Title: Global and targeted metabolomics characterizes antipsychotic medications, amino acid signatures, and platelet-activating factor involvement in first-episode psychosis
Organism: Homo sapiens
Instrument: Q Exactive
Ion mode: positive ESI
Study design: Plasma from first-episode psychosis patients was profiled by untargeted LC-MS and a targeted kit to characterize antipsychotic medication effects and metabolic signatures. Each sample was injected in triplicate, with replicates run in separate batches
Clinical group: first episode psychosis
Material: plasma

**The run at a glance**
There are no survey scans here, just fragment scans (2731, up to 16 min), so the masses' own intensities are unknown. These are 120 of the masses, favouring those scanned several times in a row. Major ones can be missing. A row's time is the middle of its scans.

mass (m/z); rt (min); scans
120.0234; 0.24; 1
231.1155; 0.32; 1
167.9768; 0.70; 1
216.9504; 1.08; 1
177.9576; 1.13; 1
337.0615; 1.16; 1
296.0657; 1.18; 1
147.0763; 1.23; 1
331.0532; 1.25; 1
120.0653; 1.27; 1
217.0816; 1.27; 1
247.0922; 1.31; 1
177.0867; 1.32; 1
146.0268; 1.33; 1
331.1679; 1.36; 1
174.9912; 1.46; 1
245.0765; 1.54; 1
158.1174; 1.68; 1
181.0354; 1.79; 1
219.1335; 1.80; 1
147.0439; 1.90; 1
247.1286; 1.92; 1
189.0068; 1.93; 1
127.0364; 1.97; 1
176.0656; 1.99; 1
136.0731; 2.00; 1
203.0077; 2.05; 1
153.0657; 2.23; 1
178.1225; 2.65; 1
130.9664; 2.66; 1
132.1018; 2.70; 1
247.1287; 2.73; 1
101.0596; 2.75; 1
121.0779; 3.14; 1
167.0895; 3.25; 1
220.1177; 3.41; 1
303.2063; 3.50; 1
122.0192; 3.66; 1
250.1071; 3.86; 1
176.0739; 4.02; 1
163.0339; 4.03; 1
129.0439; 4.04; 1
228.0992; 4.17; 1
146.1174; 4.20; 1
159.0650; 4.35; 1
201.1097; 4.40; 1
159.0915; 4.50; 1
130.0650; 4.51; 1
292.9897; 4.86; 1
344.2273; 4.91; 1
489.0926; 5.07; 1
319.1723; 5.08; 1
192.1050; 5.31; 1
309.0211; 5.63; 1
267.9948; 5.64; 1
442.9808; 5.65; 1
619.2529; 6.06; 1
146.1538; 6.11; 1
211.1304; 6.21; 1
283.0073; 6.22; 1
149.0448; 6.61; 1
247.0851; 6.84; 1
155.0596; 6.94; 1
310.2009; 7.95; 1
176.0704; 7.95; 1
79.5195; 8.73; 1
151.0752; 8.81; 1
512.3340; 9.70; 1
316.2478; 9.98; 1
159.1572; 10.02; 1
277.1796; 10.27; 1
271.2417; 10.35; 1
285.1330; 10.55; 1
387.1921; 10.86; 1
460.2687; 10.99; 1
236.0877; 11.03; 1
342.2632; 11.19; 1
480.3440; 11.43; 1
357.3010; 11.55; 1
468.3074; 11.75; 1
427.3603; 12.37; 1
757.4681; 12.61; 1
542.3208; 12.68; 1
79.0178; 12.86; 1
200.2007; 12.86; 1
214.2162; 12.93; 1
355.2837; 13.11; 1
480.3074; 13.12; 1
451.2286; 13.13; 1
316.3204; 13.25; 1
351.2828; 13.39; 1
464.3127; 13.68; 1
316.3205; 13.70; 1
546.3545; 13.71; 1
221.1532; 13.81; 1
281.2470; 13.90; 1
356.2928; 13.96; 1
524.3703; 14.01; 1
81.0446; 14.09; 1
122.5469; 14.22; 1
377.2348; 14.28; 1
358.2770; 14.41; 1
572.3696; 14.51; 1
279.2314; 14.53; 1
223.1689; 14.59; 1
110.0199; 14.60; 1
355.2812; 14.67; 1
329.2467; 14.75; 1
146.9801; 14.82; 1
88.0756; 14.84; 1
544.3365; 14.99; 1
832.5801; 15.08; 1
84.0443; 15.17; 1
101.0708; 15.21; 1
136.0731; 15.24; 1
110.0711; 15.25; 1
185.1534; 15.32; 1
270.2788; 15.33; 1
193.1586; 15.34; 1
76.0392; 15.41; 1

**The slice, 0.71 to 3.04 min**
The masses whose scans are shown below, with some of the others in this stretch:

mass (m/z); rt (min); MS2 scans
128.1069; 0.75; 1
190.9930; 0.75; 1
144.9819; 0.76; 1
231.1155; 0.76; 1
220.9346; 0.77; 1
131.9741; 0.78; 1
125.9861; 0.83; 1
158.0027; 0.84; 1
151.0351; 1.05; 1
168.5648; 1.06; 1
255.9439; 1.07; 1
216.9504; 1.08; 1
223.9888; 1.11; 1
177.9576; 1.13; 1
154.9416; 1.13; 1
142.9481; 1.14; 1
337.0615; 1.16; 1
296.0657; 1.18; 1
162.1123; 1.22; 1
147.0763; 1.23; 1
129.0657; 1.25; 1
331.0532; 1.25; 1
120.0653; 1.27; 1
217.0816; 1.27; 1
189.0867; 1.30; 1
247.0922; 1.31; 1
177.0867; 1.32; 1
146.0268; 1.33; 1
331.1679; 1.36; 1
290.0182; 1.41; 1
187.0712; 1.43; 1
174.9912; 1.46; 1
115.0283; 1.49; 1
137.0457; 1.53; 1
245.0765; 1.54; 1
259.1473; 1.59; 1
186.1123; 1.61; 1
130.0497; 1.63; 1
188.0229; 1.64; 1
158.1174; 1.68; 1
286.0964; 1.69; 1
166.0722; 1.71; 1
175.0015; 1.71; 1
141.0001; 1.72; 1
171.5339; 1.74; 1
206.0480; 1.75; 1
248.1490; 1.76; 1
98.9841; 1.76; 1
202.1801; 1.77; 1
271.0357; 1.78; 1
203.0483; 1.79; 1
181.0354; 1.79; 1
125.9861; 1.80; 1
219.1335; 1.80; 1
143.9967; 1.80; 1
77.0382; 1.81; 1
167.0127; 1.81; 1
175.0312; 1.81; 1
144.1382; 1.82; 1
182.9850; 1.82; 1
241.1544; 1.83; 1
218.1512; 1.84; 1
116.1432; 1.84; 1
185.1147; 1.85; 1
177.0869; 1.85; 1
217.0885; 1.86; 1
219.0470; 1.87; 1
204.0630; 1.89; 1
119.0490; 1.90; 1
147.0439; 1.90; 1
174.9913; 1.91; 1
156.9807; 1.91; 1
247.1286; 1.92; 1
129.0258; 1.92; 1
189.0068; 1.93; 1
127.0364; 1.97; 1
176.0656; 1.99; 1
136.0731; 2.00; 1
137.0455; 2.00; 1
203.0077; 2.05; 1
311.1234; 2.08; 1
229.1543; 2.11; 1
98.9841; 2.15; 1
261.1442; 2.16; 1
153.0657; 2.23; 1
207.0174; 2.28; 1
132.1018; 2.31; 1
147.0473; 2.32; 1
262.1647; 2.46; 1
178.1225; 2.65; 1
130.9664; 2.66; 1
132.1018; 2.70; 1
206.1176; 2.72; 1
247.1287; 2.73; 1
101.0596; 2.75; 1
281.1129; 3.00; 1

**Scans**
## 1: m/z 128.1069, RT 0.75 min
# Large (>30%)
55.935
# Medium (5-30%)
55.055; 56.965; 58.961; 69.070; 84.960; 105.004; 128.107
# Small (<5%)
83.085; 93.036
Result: Ion formula C7H14NO+; adduct and structure open. Some main peaks are unassigned, so the spectrum may be mixed.

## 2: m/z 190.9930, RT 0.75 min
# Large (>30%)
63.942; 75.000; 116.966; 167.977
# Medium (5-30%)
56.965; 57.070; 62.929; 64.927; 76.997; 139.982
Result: No formula scored well. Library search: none.

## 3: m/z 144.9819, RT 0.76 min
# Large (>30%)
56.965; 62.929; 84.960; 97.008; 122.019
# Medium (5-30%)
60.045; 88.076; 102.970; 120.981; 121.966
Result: Likely inorganic or metal-containing ion. This scan alone may not settle the call. Confidence 0.78.

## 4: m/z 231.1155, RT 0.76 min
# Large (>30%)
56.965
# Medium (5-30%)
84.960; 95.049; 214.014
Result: Likely inorganic or metal-containing ion. This scan alone may not settle the call. Confidence 0.78.

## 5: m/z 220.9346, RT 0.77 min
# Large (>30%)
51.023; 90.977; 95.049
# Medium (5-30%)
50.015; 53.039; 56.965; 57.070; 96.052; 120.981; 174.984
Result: No formula scored well. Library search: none.

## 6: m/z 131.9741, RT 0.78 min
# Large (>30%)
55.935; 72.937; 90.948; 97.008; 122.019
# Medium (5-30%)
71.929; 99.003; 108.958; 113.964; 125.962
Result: Likely inorganic or metal-containing ion. Confidence 0.80.

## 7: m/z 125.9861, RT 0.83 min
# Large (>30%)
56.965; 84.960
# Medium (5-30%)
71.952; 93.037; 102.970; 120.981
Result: Likely inorganic or metal-containing ion. Confidence 0.80.

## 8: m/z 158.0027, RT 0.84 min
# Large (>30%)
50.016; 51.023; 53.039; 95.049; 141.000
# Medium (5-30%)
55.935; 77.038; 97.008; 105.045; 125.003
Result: No formula scored well. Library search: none.

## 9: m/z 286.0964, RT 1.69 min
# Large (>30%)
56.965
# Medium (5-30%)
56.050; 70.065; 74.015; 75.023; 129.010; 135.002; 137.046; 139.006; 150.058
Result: Small ions: 137.046 C5H5N4O+, 70.065 C4H8N+, 56.050 C3H6N+. No formula scored well. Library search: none.

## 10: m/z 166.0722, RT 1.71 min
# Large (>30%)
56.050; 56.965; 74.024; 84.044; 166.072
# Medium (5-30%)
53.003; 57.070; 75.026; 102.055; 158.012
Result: Tentative composition C6H8N5O+. The call may need more than this one scan.

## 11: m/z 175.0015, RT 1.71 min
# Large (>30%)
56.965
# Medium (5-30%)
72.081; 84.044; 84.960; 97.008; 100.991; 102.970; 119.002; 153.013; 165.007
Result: Tentative composition C5H4KN4O+. This ion alone may not settle the call. Some main peaks are unassigned, so the spectrum may be mixed.

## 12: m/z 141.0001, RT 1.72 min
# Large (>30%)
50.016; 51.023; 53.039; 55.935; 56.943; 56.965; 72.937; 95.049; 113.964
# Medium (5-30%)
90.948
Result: Ion formula C6H5O2S+; adduct and structure open. Some main peaks are unassigned, so the spectrum may be mixed.

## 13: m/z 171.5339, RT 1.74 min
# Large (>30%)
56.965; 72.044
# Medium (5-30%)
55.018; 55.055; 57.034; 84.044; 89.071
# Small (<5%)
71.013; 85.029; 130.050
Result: No formula scored well. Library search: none.

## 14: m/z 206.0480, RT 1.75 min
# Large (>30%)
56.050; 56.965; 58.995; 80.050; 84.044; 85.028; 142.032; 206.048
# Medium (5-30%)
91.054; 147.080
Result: Likely formula C7H11NO4S ([M+H]+, ion C7H12NO4S+). Confidence 0.86. Class: Carboxylic acids and derivatives.
Chance of each structure for C7H11NO4S [M+H]+:
- 4-[[(1R)-1-carboxy-2-sulfanylethyl]amino]but-2-enoic acid, O=C(O)C=CCNC(CS)C(=O)O, p=0.17
- O=C(O)CCC1NC(C(=O)O)CS1 (in silico), p=0.13
- 4-[(2R)-2-amino-2-carboxyethyl]sulfanylbut-2-enoic acid, NC(CSCC=CC(=O)O)C(=O)O, p=0.04
- something else, p=0.66
Peaks:
- m/z 206.048 C7H12NO4S+ precursor
- m/z 142.032 C6H8NOS+ loss of CH2O2 + H2O
- m/z 91.054 C7H7+
- m/z 85.028 C4H5O2+
- m/z 84.044 C4H6NO+
- m/z 80.050 C5H6N+
- m/z 58.995 C2H3S+
- m/z 56.050 C3H6N+

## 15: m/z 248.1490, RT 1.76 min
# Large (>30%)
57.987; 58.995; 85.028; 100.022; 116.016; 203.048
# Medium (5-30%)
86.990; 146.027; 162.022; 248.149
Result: Ion formula C11H22NO5+; adduct and structure open. This scan alone may not settle the call. Some main peaks are unassigned, so the spectrum may be mixed.

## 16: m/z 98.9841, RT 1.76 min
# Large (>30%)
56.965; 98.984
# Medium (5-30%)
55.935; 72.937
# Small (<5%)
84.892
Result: Likely inorganic or metal-containing ion. Confidence 0.80.

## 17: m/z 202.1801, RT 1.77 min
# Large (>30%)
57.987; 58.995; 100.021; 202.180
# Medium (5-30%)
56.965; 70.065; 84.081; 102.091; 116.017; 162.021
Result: Ion formula C11H24NO2+; adduct and structure open. This scan alone may not settle the call. Some main peaks are unassigned, so the spectrum may be mixed.

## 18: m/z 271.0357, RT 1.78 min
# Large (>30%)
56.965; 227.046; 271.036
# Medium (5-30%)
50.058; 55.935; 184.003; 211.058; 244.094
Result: Tentative composition C8H12N2NaO5S+. Confidence 0.62.
Peaks:
- m/z 271.036 C8H12N2NaO5S+ precursor
- m/z 227.046 C7H12N2NaO3S+ loss of CO2
- m/z 211.058 C8H12NaO5+ loss of N2S
- m/z 184.003 C5H7NNaO3S+ loss of C3H5NO2

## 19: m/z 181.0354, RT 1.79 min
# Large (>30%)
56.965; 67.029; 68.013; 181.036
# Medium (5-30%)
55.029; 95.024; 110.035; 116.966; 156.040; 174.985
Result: Likely formula C6H4N4O3 ([M+H]+, ion C6H5N4O3+). Confidence 0.84.
Chance of each structure for C6H4N4O3 [M+H]+:
- Violapterin, Oc1cnc2c(O)nc(O)nc2n1, p=0.24
- O=c1cnc2[nH]c(=O)[nH]c(=O)c2[nH]1, p=0.06
- 3-methylpurine-2,6,8-trione, Cn1c(=O)[nH]c(=O)c2c1=NC(=O)N=2, p=0.03
- something else, p=0.67
Peaks:
- m/z 181.036 C6H5N4O3+ precursor
- m/z 110.035 C4H4N3O+ loss of C2HNO2
- m/z 95.024 C4H3N2O+ loss of C2H2N2O2
- m/z 68.013 C3H2NO+
- m/z 67.029 C3H3N2+
- m/z 55.029 C2H3N2+

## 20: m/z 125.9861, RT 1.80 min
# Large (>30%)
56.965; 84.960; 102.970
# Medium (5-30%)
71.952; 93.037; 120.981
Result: Likely inorganic or metal-containing ion. Confidence 0.80.

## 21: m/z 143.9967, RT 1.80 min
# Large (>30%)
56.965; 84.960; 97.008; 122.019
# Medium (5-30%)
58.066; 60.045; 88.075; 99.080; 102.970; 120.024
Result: No formula scored well. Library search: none.

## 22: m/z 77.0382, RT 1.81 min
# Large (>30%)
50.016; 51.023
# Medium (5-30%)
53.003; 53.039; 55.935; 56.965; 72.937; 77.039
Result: Tentative composition C6H5+. Confidence 0.67.
Peaks:
- m/z 77.039 C6H5+ precursor
- m/z 51.023 C4H3+ loss of C2H2
- m/z 50.016 C4H2+•

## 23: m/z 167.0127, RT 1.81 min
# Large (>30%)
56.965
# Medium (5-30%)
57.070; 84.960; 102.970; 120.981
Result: Likely inorganic or metal-containing ion. Confidence 0.80.

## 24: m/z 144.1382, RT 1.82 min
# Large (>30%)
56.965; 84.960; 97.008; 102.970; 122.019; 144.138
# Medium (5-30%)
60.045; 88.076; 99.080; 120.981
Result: Tentative composition C8H18NO+. The call may need more than this one scan. Some main peaks are unassigned, so the spectrum may be mixed.

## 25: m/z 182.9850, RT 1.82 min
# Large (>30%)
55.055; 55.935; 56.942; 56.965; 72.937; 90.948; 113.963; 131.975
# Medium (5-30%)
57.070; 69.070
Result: Likely inorganic or metal-containing ion. Confidence 0.80.

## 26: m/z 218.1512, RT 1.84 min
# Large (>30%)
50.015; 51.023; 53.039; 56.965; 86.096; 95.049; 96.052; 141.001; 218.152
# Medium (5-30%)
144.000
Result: Likely formula C12H21NO ([M+Na]+, ion C12H21NNaO+). This ion alone may not settle the call. Confidence 0.75.
Peaks:
- m/z 218.152 C12H21NNaO+ precursor
- m/z 95.049 C6H7O+
- m/z 86.096 C5H12N+
- m/z 53.039 C4H5+
- m/z 51.023 C4H3+
- m/z 50.015 C4H2+•

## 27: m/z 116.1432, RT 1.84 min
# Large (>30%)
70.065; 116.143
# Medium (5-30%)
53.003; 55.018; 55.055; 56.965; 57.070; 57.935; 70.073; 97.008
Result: Tentative composition C7H18N+. This scan alone may not settle the call. Some main peaks are unassigned, so the spectrum may be mixed.

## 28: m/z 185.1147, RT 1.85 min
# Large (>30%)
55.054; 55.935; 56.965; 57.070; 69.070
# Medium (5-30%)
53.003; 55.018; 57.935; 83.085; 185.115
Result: Small ions: 57.070 C4H9+. No formula scored well. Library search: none.

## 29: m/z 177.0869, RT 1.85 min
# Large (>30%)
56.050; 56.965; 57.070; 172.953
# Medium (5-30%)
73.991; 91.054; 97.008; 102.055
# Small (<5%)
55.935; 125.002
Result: Tentative composition C6H13N2O4+. Some main peaks are unassigned, so the spectrum may be mixed.

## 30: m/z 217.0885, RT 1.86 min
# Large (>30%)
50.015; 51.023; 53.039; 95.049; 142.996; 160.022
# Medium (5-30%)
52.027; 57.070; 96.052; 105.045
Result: Small ions: 95.049 C6H7O+, 57.070 C4H9+, 53.039 C4H5+, 51.023 C4H3+. Tentative formulas, best first: C10H17O3S+, score 0.18. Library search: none.

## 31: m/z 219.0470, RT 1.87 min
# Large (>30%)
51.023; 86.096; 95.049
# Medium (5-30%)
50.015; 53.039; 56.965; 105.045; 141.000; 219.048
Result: Mass differences fit C6H6 to 141.000. Small ions: 95.049 C6H7O+, 53.039 C4H5+, 51.023 C4H3+. No formula scored well. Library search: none.

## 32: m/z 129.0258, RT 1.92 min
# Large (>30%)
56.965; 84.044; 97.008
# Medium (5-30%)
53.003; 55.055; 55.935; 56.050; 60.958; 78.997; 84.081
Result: Small ions: 84.044 C4H6NO+, 56.050 C3H6N+, 55.055 C4H7+. Often a marker: 84.044 (glutamate or glutamine fragment); isomers are possible. No formula scored well. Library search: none.

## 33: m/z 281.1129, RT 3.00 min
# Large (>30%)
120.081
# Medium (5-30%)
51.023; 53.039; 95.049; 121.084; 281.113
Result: [M+H]+ of C13H16N2O5; best candidate, uncertain: beta-aspartyl-phenylalanine, NC(CC(=O)NC(Cc1ccccc1)C(=O)O)C(=O)O. Confidence 0.50.
Chance of each structure for C13H16N2O5 [M+H]+:
- beta-aspartyl-phenylalanine, NC(CC(=O)NC(Cc1ccccc1)C(=O)O)C(=O)O, p=0.50
- Asp-Phe, NC(CC(=O)O)C(=O)NC(Cc1ccccc1)C(=O)O, p=0.06
- something else, p=0.44
Peaks:
- m/z 281.113 C13H17N2O5+ precursor
- m/z 120.081 C8H10N+
- m/z 95.049 C6H7O+
- m/z 53.039 C4H5+
- m/z 51.023 C4H3+

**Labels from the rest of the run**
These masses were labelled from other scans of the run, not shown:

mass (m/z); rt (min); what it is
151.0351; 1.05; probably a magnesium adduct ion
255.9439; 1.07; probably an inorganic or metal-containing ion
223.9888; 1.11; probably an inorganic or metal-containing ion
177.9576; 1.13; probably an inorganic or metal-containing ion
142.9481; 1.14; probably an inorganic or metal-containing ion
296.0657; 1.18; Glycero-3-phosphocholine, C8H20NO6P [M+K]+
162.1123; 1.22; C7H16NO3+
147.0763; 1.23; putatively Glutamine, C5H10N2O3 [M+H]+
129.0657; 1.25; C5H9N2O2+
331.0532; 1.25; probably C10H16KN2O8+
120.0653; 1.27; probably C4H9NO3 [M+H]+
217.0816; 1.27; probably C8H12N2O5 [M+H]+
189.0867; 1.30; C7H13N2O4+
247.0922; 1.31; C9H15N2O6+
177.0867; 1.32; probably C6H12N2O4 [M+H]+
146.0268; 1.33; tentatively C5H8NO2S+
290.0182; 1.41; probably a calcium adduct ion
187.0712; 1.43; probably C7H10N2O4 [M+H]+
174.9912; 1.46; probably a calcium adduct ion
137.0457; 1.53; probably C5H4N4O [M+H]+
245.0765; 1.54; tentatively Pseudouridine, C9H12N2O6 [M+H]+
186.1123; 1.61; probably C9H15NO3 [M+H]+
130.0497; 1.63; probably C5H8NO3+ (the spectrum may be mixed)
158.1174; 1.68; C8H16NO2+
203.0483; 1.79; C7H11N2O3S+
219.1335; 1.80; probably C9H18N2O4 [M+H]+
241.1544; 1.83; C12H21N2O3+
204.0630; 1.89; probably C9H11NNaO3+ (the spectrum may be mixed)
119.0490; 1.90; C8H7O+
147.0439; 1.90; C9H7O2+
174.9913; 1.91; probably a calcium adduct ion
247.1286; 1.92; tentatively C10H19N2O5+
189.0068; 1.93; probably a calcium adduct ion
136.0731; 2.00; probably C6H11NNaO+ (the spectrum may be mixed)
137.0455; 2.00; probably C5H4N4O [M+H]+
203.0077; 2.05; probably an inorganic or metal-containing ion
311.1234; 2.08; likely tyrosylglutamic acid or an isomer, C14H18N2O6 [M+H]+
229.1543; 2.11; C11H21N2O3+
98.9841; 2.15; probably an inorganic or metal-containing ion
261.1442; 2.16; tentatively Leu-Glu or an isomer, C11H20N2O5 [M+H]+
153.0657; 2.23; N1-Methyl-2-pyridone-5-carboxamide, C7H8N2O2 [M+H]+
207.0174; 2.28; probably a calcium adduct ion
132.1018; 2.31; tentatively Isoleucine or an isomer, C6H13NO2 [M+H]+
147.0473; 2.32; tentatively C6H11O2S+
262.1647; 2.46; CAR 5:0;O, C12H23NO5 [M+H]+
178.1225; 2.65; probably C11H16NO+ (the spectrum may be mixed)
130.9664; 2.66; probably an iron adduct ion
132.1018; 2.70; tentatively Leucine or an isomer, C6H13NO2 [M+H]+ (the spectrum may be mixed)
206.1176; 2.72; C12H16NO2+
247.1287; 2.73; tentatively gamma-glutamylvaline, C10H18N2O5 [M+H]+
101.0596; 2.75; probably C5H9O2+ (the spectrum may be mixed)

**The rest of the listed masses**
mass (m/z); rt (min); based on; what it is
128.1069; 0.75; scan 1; probably C7H14NO+ (the spectrum may be mixed)
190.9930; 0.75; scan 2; unassigned
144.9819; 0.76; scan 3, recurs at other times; probably an inorganic or metal-containing ion (perhaps background, or a peak's tail)
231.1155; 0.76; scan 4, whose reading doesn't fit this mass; unassigned
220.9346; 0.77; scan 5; unassigned
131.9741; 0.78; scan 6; probably an inorganic or metal-containing ion
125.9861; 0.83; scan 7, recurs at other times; probably an inorganic or metal-containing ion (perhaps background, or a peak's tail)
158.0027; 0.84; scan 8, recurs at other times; unassigned (perhaps background, or a peak's tail)
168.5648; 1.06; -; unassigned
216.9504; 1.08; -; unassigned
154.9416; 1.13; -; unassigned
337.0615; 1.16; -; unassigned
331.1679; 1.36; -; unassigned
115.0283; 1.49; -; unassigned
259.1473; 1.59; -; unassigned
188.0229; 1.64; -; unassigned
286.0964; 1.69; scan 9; unassigned
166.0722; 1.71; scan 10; tentatively C6H8N5O+
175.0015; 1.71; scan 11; tentatively C5H4KN4O+ (the spectrum may be mixed)
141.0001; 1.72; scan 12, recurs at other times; probably C6H5O2S+ (the spectrum may be mixed) (perhaps background, or a peak's tail)
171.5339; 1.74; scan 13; unassigned
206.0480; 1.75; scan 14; probably C7H11NO4S [M+H]+
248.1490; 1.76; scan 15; probably C11H22NO5+ (the spectrum may be mixed)
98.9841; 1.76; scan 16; probably an inorganic or metal-containing ion
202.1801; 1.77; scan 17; probably C11H24NO2+ (the spectrum may be mixed)
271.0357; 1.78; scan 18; tentatively C8H12N2NaO5S+
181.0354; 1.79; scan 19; probably C6H4N4O3 [M+H]+
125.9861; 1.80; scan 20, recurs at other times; probably an inorganic or metal-containing ion (perhaps background, or a peak's tail)
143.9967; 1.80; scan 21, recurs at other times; unassigned (perhaps background, or a peak's tail)
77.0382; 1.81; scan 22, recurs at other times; tentatively C6H5+ (perhaps background, or a peak's tail)
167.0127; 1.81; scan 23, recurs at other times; probably an inorganic or metal-containing ion (perhaps background, or a peak's tail)
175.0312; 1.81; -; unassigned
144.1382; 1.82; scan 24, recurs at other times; tentatively C8H18NO+ (the spectrum may be mixed) (perhaps background, or a peak's tail)
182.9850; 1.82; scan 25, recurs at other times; probably an inorganic or metal-containing ion (perhaps background, or a peak's tail)
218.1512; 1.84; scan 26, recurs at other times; probably C12H21NO [M+Na]+ (perhaps background, or a peak's tail)
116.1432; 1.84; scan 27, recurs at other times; tentatively C7H18N+ (the spectrum may be mixed) (perhaps background, or a peak's tail)
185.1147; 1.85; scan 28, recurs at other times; unassigned (perhaps background, or a peak's tail)
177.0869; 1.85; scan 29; tentatively C6H13N2O4+ (the spectrum may be mixed)
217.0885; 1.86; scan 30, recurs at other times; unassigned (perhaps background, or a peak's tail)
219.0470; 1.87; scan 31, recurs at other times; unassigned (perhaps background, or a peak's tail)
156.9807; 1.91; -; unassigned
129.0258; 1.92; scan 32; unassigned
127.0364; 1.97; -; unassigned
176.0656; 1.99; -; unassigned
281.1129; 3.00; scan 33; tentatively beta-aspartyl-phenylalanine, C13H16N2O5 [M+H]+